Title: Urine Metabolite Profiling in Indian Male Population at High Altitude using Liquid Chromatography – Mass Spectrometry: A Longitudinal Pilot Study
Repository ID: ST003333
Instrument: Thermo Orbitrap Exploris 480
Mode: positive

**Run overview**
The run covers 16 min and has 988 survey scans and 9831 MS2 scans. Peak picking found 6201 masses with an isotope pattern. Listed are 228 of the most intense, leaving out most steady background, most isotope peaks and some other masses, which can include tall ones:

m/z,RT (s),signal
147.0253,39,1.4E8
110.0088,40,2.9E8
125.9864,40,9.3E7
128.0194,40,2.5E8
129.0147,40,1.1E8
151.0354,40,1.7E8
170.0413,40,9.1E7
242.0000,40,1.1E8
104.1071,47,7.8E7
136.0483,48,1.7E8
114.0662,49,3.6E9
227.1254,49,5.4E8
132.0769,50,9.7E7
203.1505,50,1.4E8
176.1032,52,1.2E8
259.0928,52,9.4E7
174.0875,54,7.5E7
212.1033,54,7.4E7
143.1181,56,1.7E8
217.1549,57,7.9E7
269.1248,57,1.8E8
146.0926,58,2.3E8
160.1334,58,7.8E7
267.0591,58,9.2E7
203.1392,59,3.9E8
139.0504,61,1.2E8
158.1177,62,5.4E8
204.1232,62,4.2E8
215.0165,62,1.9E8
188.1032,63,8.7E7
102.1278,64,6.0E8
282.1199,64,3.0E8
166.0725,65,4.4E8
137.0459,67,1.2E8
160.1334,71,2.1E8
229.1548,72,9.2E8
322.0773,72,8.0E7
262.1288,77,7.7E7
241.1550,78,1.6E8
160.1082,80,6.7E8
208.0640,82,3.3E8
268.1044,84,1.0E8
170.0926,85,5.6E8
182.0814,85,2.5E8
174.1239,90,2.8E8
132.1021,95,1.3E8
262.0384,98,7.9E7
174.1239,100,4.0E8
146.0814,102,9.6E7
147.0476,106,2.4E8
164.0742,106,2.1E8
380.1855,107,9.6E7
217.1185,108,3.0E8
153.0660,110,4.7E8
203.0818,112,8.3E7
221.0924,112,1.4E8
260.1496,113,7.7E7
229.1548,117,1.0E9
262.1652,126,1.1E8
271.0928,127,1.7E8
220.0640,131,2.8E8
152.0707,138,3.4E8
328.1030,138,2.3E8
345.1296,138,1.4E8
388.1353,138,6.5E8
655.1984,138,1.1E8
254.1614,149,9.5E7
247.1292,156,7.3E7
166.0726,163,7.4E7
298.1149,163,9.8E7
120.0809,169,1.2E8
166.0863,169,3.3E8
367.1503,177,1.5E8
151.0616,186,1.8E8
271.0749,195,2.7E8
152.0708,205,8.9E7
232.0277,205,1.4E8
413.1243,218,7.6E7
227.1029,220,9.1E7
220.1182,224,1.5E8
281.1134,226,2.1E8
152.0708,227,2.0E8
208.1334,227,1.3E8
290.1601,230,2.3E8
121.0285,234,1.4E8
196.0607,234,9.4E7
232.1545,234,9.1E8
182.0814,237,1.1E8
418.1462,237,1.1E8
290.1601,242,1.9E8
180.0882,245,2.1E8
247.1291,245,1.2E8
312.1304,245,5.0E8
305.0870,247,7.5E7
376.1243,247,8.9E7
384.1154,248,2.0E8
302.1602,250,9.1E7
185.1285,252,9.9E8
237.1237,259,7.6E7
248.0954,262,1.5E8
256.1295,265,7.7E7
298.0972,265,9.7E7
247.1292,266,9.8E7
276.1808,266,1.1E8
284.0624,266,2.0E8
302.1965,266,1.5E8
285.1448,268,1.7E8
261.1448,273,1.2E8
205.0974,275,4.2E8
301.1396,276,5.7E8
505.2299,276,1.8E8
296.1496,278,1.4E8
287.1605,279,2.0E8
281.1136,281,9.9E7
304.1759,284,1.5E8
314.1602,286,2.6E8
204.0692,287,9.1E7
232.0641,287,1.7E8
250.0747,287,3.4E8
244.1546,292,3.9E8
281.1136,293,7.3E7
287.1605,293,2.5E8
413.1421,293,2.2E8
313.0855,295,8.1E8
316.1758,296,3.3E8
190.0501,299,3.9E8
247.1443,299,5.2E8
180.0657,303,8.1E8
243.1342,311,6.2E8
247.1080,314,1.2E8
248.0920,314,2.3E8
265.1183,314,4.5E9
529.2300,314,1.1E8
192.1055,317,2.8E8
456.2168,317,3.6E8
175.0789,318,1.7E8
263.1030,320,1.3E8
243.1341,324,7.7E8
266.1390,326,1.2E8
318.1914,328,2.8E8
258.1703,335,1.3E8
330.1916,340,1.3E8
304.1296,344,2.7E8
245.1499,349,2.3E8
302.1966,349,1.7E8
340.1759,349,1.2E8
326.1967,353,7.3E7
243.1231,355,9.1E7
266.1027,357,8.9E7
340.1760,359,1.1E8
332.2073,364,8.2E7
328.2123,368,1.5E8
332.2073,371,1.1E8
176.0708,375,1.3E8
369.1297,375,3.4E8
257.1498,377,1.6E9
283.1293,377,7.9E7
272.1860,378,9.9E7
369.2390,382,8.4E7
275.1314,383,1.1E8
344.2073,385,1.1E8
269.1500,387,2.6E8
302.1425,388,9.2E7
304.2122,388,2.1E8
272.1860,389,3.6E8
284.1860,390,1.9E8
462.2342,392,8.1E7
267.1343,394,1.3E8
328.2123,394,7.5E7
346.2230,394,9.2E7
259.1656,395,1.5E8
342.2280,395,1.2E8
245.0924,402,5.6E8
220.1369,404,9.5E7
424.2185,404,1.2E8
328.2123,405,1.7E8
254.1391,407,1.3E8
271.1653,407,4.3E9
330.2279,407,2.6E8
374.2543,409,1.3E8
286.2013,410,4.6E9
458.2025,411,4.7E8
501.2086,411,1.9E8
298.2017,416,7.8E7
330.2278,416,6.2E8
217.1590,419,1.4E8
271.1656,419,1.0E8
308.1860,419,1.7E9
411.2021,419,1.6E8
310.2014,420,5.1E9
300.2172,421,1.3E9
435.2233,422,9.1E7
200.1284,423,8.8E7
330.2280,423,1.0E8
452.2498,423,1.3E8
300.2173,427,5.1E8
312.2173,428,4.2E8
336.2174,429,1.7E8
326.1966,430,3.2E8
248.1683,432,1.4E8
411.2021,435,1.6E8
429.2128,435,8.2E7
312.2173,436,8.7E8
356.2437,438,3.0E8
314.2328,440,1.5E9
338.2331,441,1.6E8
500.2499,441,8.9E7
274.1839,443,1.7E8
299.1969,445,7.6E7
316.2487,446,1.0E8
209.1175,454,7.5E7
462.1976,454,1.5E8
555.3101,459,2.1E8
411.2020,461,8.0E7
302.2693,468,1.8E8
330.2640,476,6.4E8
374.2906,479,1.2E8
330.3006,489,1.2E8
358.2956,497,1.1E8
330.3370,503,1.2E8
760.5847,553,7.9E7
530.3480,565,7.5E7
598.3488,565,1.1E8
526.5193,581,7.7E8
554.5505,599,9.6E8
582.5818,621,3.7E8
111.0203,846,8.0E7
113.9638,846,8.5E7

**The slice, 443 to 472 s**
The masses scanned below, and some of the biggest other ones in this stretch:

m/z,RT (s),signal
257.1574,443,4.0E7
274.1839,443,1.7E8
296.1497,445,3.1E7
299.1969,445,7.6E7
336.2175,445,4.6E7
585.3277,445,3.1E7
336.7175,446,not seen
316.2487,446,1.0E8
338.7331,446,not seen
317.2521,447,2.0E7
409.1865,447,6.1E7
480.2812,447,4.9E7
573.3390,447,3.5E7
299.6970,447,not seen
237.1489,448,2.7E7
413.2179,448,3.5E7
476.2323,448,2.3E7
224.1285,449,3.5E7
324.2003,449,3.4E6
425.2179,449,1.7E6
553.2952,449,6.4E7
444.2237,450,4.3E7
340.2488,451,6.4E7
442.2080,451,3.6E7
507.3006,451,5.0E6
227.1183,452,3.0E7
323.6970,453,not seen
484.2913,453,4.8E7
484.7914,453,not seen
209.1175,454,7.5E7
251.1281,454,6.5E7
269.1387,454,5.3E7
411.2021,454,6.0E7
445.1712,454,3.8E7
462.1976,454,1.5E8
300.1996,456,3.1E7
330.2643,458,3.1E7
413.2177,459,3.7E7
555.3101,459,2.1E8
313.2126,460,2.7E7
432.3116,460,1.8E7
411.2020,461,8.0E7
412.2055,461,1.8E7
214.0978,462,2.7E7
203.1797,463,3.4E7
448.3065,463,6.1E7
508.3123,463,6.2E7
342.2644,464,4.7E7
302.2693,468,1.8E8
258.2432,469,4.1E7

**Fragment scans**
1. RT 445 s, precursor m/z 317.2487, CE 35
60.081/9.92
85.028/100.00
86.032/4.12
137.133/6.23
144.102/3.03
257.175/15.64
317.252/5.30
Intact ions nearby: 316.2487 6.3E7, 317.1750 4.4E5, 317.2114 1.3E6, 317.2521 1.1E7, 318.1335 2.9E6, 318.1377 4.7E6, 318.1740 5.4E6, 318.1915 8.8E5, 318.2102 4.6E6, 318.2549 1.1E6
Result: Low-mass fragments fit 137.133 C10H17+, 85.028 C4H5O2+, 60.081 C3H10N+. Candidate ion formulas, none certain: C21H33O2+, score 0.26. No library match.

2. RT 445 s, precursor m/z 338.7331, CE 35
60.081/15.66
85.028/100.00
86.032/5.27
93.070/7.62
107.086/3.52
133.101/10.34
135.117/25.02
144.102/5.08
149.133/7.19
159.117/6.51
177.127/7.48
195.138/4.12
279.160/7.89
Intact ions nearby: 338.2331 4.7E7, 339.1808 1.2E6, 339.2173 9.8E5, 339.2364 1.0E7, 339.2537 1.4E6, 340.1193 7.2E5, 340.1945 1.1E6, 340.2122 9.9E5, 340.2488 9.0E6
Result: Low-mass fragments fit 135.117 C10H15+, 133.101 C10H13+, 93.070 C7H9+, 85.028 C4H5O2+, 60.081 C3H10N+. No formula scored well. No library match.

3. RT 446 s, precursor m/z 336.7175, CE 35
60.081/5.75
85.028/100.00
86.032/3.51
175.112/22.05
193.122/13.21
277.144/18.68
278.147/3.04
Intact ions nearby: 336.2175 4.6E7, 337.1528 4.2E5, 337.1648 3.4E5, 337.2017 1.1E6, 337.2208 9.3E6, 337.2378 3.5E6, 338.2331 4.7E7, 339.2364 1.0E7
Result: Low-mass fragments fit 85.028 C4H5O2+, 60.081 C3H10N+. No formula scored well. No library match.

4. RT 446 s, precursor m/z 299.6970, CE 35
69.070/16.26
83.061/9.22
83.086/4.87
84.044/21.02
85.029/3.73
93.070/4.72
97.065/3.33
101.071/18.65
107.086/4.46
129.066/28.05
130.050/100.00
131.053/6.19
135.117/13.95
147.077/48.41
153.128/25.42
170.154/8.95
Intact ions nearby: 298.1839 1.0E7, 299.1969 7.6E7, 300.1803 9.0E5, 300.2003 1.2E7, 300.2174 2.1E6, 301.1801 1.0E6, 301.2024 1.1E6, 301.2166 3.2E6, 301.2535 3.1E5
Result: Low-mass fragments fit 84.044 C4H6NO+, 83.061 C4H7N2+, 69.070 C5H9+. No formula scored well. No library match.

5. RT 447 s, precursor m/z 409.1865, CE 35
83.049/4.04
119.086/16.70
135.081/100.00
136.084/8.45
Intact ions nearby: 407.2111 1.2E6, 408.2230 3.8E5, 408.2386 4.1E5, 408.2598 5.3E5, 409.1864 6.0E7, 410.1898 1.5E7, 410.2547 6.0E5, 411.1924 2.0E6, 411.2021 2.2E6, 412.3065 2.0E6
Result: Likely formula C21H28O8 ([M+H]+, ion C21H29O8+).
Peaks:
  m/z 83.049 C5H7O+
  m/z 119.086 C9H11+
  m/z 135.081 C9H11O+

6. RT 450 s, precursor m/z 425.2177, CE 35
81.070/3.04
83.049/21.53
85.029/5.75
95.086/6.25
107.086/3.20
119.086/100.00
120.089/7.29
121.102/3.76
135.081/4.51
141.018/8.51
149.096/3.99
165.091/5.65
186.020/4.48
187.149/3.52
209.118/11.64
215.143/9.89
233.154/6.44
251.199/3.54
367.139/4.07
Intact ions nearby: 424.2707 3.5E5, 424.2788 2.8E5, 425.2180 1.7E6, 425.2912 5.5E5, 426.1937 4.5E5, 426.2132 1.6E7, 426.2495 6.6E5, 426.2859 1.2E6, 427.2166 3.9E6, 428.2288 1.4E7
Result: Likely formula C22H32O8 ([M+H]+, ion C22H33O8+).
Peaks:
  m/z 83.049 C5H7O+
  m/z 85.029 C4H5O2+
  m/z 95.086 C7H11+
  m/z 119.086 C9H11+
  m/z 135.081 C9H11O+
  m/z 141.018 C6H5O4+
  m/z 165.091 C10H13O2+
  m/z 209.118 C12H17O3+
  m/z 215.143 C15H19O+
  m/z 233.154 C15H21O2+
  m/z 367.139 C18H23O8+ loss of C4H10

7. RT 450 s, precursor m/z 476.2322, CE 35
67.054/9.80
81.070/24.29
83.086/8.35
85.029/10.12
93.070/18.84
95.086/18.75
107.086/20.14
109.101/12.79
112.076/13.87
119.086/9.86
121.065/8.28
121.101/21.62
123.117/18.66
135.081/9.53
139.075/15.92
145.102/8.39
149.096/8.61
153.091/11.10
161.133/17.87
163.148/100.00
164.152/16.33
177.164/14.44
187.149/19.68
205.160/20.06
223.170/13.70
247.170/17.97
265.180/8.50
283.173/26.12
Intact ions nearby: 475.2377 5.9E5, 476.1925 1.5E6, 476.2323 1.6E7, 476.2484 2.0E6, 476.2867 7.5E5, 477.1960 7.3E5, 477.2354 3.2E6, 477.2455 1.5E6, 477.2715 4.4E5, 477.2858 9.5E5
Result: Candidate ion formulas, none certain: C22H38NO8S+, score 0.51. Assuming C22H38NO8S+: peaks explained: 283.173 C16H27O2S+, 265.180 C16H25O3+, 247.170 C16H23O2+, 223.170 C14H23O2+, 205.160 C14H21O+, 187.149 C14H19+, 177.164 C13H21+, 163.148 C12H19+, 161.133 C12H17+, 153.091 C9H13O2+, 149.096 C10H13O+, 145.102 C11H13+, 139.075 C8H11O2+, 135.081 C9H11O+, 123.117 C9H15+, 121.101 C9H13+, 121.065 C8H9O+, 119.086 C9H11+, 109.101 C8H13+, 107.086 C8H11+, 95.086 C7H11+, 93.070 C7H9+, 85.029 C4H5O2+, 83.086 C6H11+, 81.070 C6H9+, 67.054 C5H7+. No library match.

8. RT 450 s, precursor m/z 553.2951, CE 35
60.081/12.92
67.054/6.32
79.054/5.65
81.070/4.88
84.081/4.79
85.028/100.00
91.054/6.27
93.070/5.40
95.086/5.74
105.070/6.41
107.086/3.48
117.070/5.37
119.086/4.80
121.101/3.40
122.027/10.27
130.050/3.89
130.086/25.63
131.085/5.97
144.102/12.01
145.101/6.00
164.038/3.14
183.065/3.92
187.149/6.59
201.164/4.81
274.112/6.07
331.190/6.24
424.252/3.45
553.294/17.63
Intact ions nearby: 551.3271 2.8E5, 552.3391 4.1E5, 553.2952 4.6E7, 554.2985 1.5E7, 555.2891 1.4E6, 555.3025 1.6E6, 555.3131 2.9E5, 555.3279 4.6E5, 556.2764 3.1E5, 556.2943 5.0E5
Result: Candidate ion formulas, none certain: C28H45N2O7S+, score 0.80. Assuming C28H45N2O7S+: assigned product ions: 331.190 C20H27O4+, 274.112 C12H20NO4S+, 201.164 C15H21+, 187.149 C14H19+, 145.101 C11H13+, 144.102 C7H14NO2+, 131.085 C10H11+, 130.086 C6H12NO2+, 122.027 C3H8NO2S+, 119.086 C9H11+, 117.070 C9H9+, 105.070 C8H9+, 95.086 C7H11+, 93.070 C7H9+, 91.054 C7H7+, 85.028 C4H5O2+, 84.081 C5H10N+, 81.070 C6H9+, 79.054 C6H7+, 67.054 C5H7+, 60.081 C3H10N+. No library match.

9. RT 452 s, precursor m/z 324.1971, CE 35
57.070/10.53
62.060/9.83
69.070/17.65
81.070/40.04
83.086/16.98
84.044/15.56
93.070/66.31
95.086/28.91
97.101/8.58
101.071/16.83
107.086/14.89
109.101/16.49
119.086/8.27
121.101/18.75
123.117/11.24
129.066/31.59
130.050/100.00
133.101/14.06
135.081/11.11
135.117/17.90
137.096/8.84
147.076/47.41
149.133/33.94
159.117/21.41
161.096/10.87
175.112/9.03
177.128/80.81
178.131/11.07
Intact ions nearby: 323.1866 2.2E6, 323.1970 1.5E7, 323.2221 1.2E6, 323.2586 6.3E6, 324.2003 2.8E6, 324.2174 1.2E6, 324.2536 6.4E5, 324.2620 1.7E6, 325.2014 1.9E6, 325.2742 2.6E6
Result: Low-mass fragments fit 159.117 C12H15+, 149.133 C11H17+, 147.076 C5H11N2O3+, 137.096 C9H13O+, 135.117 C10H15+, 135.081 C9H11O+, 133.101 C10H13+, 123.117 C9H15+, 121.101 C9H13+, 119.086 C9H11+, 109.101 C8H13+, 107.086 C8H11+, 101.071 C4H9N2O+, 97.101 C7H13+, 95.086 C7H11+, 93.070 C7H9+, 84.044 C4H6NO+, 83.086 C6H11+, 81.070 C6H9+, 69.070 C5H9+, 62.060 C2H8NO+, 57.070 C4H9+. No formula scored well. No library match.

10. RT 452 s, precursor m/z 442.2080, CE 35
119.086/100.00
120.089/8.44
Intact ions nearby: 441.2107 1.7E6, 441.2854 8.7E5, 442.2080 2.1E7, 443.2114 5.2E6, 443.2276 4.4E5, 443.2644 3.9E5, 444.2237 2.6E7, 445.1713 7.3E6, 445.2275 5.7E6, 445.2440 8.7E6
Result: Low-mass fragments fit 119.086 C9H11+. Candidate ion formulas, none certain: C21H32NO9+, score 0.85. Top candidate: [M+NH4]+ of C21H28O9. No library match.

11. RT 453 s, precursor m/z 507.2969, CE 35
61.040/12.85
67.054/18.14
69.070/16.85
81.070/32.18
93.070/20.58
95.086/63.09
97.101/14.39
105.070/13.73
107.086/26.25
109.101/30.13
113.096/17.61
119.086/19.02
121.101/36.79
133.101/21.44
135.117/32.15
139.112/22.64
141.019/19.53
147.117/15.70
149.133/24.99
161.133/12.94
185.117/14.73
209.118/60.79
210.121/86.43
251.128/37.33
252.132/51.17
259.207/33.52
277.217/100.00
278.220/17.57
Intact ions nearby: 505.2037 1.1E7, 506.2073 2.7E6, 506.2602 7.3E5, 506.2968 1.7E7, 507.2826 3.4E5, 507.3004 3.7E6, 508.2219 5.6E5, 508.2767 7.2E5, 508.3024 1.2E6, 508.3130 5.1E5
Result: Low-mass fragments fit 161.133 C12H17+, 149.133 C11H17+, 147.117 C11H15+, 141.019 C6H5O4+, 139.112 C9H15O+, 135.117 C10H15+, 133.101 C10H13+, 121.101 C9H13+, 119.086 C9H11+, 113.096 C7H13O+, 109.101 C8H13+, 107.086 C8H11+, 105.070 C8H9+, 97.101 C7H13+, 95.086 C7H11+, 93.070 C7H9+, 81.070 C6H9+, 69.070 C5H9+, 67.054 C5H7+. Candidate ion formulas, none certain: C20H49N2O8P2+, score 0.27. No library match.

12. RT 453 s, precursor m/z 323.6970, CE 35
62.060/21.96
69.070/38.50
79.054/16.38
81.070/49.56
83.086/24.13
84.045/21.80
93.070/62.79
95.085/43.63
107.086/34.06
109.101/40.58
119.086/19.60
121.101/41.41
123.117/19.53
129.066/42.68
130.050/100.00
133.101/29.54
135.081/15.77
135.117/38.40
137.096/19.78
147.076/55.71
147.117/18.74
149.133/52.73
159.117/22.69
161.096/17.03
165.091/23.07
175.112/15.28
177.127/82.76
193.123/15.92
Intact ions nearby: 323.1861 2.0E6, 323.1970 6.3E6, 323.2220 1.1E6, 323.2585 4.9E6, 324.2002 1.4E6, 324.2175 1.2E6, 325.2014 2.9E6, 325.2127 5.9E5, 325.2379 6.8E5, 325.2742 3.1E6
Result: Low-mass fragments fit 123.117 C9H15+, 121.101 C9H13+, 119.086 C9H11+, 109.101 C8H13+, 107.086 C8H11+, 95.085 C7H11+, 93.070 C7H9+, 84.045 C4H6NO+, 83.086 C6H11+, 81.070 C6H9+, 79.054 C6H7+, 69.070 C5H9+, 62.060 C2H8NO+. No formula scored well. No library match.

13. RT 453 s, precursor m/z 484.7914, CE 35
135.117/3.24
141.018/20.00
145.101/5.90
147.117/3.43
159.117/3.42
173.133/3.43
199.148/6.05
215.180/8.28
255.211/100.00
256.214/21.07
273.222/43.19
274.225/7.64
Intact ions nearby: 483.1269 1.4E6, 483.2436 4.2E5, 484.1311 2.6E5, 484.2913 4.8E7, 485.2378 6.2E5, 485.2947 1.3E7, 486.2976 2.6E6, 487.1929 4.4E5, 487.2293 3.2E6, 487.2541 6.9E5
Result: Low-mass fragments fit 145.101 C11H13+, 141.018 C6H5O4+. No formula scored well. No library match.

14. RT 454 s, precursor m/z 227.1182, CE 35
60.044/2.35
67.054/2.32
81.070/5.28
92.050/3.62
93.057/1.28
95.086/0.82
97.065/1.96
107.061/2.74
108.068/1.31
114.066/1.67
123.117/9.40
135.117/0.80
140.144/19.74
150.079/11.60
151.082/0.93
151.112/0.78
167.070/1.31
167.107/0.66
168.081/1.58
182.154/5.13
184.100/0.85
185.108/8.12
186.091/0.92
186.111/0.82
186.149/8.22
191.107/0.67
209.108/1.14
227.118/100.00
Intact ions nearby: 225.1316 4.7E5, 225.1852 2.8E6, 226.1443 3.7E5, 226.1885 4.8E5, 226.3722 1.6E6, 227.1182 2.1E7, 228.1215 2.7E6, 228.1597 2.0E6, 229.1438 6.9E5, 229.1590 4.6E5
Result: Ion formula C14H15N2O+; adduct and structure open.

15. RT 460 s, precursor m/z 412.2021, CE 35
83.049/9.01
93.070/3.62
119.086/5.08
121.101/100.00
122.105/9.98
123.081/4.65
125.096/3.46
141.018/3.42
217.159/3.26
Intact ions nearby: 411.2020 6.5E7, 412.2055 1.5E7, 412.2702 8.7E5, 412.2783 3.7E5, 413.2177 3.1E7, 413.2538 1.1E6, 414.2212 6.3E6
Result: Low-mass fragments fit 121.101 C9H13+, 119.086 C9H11+, 83.049 C5H7O+. Candidate ion formulas, none certain: C26H26N3O2+, score 0.35; C17H36NO6P2+, score 0.09. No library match.

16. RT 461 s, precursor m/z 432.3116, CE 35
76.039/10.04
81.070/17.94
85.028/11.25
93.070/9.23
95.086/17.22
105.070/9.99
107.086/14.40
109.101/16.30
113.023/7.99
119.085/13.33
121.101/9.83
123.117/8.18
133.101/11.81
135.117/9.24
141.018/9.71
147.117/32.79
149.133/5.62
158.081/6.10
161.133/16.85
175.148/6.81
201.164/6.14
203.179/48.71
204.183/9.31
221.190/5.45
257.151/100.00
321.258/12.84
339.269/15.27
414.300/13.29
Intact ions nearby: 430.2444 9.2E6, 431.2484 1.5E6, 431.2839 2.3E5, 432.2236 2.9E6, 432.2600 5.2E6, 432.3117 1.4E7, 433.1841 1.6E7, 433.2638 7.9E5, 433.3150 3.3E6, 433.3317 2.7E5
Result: Ion formula probably C26H42NO4+.
Peaks:
  m/z 76.039 C2H6NO2+
  m/z 81.070 C6H9+
  m/z 85.028 C4H5O2+
  m/z 93.070 C7H9+
  m/z 95.086 C7H11+
  m/z 105.070 C8H9+
  m/z 107.086 C8H11+
  m/z 109.101 C8H13+
  m/z 113.023 C5H5O3+
  m/z 119.085 C9H11+
  m/z 121.101 C9H13+
  m/z 123.117 C9H15+
  m/z 133.101 C10H13+
  m/z 135.117 C10H15+
  m/z 141.018 C6H5O4+
  m/z 147.117 C11H15+
  m/z 149.133 C11H17+
  m/z 158.081 C7H12NO3+
  m/z 161.133 C12H17+
  m/z 175.148 C13H19+
  m/z 201.164 C15H21+
  m/z 203.179 C15H23+
  m/z 221.190 C15H25O+
  m/z 321.258 C24H33+
  m/z 339.269 C24H35O+ loss of C2H7NO3
  m/z 414.300 C26H40NO3+ loss of H2O

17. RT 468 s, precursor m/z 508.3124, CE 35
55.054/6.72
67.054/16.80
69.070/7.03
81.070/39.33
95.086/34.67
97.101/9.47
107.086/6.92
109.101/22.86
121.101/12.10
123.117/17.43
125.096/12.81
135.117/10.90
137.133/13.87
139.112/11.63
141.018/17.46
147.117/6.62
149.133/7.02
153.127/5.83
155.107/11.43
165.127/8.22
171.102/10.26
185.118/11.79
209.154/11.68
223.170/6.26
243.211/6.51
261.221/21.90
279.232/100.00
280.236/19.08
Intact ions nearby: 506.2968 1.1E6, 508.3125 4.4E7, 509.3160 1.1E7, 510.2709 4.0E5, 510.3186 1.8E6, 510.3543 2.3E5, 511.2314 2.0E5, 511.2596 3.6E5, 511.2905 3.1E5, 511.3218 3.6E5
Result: Likely formula C24H42O10 ([M+NH4]+, ion C24H46NO10+). Class: Fatty Acyls.
Peaks:
  m/z 55.054 C4H7+
  m/z 67.054 C5H7+
  m/z 69.070 C5H9+
  m/z 81.070 C6H9+
  m/z 95.086 C7H11+
  m/z 97.101 C7H13+
  m/z 107.086 C8H11+
  m/z 109.101 C8H13+
  m/z 121.101 C9H13+
  m/z 123.117 C9H15+
  m/z 125.096 C8H13O+
  m/z 135.117 C10H15+
  m/z 137.133 C10H17+
  m/z 139.112 C9H15O+
  m/z 141.018 C6H5O4+
  m/z 147.117 C11H15+
  m/z 149.133 C11H17+
  m/z 153.127 C10H17O+
  m/z 155.107 C9H15O2+
  m/z 165.127 C11H17O+
  m/z 171.102 C9H15O3+
  m/z 185.118 C10H17O3+
  m/z 209.154 C13H21O2+
  m/z 223.170 C14H23O2+
  m/z 243.211 C18H27+
  m/z 261.221 C18H29O+
  m/z 279.232 C18H31O2+
Candidates for C24H42O10 [M+NH4]+, with the chance of each:
  11% 12-Hydroxy-13-O-glucuronoside-octadec-9Z-enoate, CCCCCC(O)C(CC=CCCCCCCCC(=O)O)OC1OC(C(=O)O)C(O)C(O)C1O
  11% 12-O-Glucuronoside-13-hydroxyoctadec-9Z-enoate, CCCCCC(OC1OC(C(=O)O)C(O)C(O)C1O)C(O)CC=CCCCCCCCC(=O)O
  6% 9-Hydroxy-10-O-glucuronoside-12Z-octadecenoate, CCCCCC=CCC(OC1OC(C(=O)O)C(O)C(O)C1O)C(O)CCCCCCCC(=O)O
  4% 10-Hydroxy-octadec-12Z-enoate-9-glucuronide, CCCCCC=CCC(O)C(CCCCCCCC(=O)O)OC1OC(C(=O)O)C(O)C(O)C1O
  68% not listed

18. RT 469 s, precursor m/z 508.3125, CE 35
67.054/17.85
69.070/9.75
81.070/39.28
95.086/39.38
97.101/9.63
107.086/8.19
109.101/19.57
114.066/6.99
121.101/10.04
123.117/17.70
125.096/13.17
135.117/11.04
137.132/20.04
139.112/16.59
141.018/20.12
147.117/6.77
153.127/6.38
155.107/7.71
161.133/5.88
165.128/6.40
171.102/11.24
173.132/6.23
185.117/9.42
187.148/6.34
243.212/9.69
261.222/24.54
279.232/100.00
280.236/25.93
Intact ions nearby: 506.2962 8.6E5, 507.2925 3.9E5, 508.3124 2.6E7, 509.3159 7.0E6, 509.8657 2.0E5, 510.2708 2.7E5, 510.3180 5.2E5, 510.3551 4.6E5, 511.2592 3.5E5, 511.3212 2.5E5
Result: Likely formula C24H42O10 ([M+NH4]+, ion C24H46NO10+).
Peaks:
  m/z 67.054 C5H7+
  m/z 69.070 C5H9+
  m/z 81.070 C6H9+
  m/z 95.086 C7H11+
  m/z 97.101 C7H13+
  m/z 107.086 C8H11+
  m/z 109.101 C8H13+
  m/z 121.101 C9H13+
  m/z 123.117 C9H15+
  m/z 125.096 C8H13O+
  m/z 135.117 C10H15+
  m/z 137.132 C10H17+
  m/z 139.112 C9H15O+
  m/z 141.018 C6H5O4+
  m/z 147.117 C11H15+
  m/z 153.127 C10H17O+
  m/z 155.107 C9H15O2+
  m/z 161.133 C12H17+
  m/z 165.128 C11H17O+
  m/z 171.102 C9H15O3+
  m/z 173.132 C13H17+
  m/z 185.117 C10H17O3+
  m/z 187.148 C14H19+
  m/z 261.222 C18H29O+
  m/z 279.232 C18H31O2+
Candidates for C24H42O10 [M+NH4]+, with the chance of each:
  11% 12-Hydroxy-13-O-glucuronoside-octadec-9Z-enoate, CCCCCC(O)C(CC=CCCCCCCCC(=O)O)OC1OC(C(=O)O)C(O)C(O)C1O
  11% 12-O-Glucuronoside-13-hydroxyoctadec-9Z-enoate, CCCCCC(OC1OC(C(=O)O)C(O)C(O)C1O)C(O)CC=CCCCCCCCC(=O)O
  6% 9-Hydroxy-10-O-glucuronoside-12Z-octadecenoate, CCCCCC=CCC(OC1OC(C(=O)O)C(O)C(O)C1O)C(O)CCCCCCCC(=O)O
  4% 10-Hydroxy-octadec-12Z-enoate-9-glucuronide, CCCCCC=CCC(O)C(CCCCCCCC(=O)O)OC1OC(C(=O)O)C(O)C(O)C1O
  68% not listed

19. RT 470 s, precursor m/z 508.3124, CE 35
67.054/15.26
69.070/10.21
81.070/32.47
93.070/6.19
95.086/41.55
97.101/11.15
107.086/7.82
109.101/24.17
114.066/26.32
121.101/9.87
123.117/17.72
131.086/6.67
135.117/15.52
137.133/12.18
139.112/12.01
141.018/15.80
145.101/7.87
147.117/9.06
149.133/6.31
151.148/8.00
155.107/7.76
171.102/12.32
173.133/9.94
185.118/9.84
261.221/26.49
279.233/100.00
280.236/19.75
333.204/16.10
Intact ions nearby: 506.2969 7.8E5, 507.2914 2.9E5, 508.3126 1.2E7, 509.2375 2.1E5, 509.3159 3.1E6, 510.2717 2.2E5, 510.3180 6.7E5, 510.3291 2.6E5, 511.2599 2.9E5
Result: Likely formula C24H42O10 ([M+NH4]+, ion C24H46NO10+). Class: Fatty Acyls.
Peaks:
  m/z 67.054 C5H7+
  m/z 69.070 C5H9+
  m/z 81.070 C6H9+
  m/z 93.070 C7H9+
  m/z 95.086 C7H11+
  m/z 97.101 C7H13+
  m/z 107.086 C8H11+
  m/z 109.101 C8H13+
  m/z 121.101 C9H13+
  m/z 123.117 C9H15+
  m/z 131.086 C10H11+
  m/z 135.117 C10H15+
  m/z 137.133 C10H17+
  m/z 139.112 C9H15O+
  m/z 141.018 C6H5O4+
  m/z 145.101 C11H13+
  m/z 147.117 C11H15+
  m/z 149.133 C11H17+
  m/z 151.148 C11H19+
  m/z 155.107 C9H15O2+
  m/z 171.102 C9H15O3+
  m/z 173.133 C13H17+
  m/z 185.118 C10H17O3+
  m/z 261.221 C18H29O+
  m/z 279.233 C18H31O2+
Candidates for C24H42O10 [M+NH4]+, with the chance of each:
  11% 12-Hydroxy-13-O-glucuronoside-octadec-9Z-enoate, CCCCCC(O)C(CC=CCCCCCCCC(=O)O)OC1OC(C(=O)O)C(O)C(O)C1O
  11% 12-O-Glucuronoside-13-hydroxyoctadec-9Z-enoate, CCCCCC(OC1OC(C(=O)O)C(O)C(O)C1O)C(O)CC=CCCCCCCCC(=O)O
  6% 9-Hydroxy-10-O-glucuronoside-12Z-octadecenoate, CCCCCC=CCC(OC1OC(C(=O)O)C(O)C(O)C1O)C(O)CCCCCCCC(=O)O
  4% 10-Hydroxy-octadec-12Z-enoate-9-glucuronide, CCCCCC=CCC(O)C(CCCCCCCC(=O)O)OC1OC(C(=O)O)C(O)C(O)C1O
  68% not listed

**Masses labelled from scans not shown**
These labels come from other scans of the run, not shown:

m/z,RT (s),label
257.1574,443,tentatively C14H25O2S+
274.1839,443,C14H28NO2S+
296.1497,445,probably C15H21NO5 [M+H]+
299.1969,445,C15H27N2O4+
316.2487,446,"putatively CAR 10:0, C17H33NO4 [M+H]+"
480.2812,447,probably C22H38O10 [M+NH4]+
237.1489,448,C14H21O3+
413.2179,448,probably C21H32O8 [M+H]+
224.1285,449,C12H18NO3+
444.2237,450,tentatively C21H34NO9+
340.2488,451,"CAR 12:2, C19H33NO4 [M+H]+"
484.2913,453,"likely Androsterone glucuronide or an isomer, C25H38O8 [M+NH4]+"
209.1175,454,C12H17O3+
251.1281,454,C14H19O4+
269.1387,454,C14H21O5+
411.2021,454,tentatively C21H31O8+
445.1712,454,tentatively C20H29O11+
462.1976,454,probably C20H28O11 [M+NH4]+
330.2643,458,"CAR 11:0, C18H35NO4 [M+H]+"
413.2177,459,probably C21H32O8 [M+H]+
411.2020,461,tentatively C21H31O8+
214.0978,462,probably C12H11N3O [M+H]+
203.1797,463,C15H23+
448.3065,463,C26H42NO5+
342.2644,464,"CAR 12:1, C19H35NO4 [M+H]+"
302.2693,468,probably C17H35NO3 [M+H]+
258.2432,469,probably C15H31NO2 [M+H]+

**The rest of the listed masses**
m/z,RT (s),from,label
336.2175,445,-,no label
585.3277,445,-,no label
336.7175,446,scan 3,no label
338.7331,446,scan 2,no label
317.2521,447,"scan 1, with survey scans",probably an isotope peak of 316.2487
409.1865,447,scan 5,probably C21H28O8 [M+H]+
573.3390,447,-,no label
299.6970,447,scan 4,no label
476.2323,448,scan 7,no label
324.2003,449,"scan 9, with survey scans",probably an isotope peak of 323.1970
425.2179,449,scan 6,probably C22H32O8 [M+H]+
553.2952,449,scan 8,no label
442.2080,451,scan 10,no label
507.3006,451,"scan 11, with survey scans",probably an isotope peak of 506.2968
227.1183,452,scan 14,probably C14H15N2O+
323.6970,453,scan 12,no label
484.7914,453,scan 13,no label
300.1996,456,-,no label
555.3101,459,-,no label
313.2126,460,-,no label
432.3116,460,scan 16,tentatively C26H42NO4+
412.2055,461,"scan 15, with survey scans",probably an isotope peak of 411.2020
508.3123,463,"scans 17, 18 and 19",probably C24H42O10 [M+NH4]+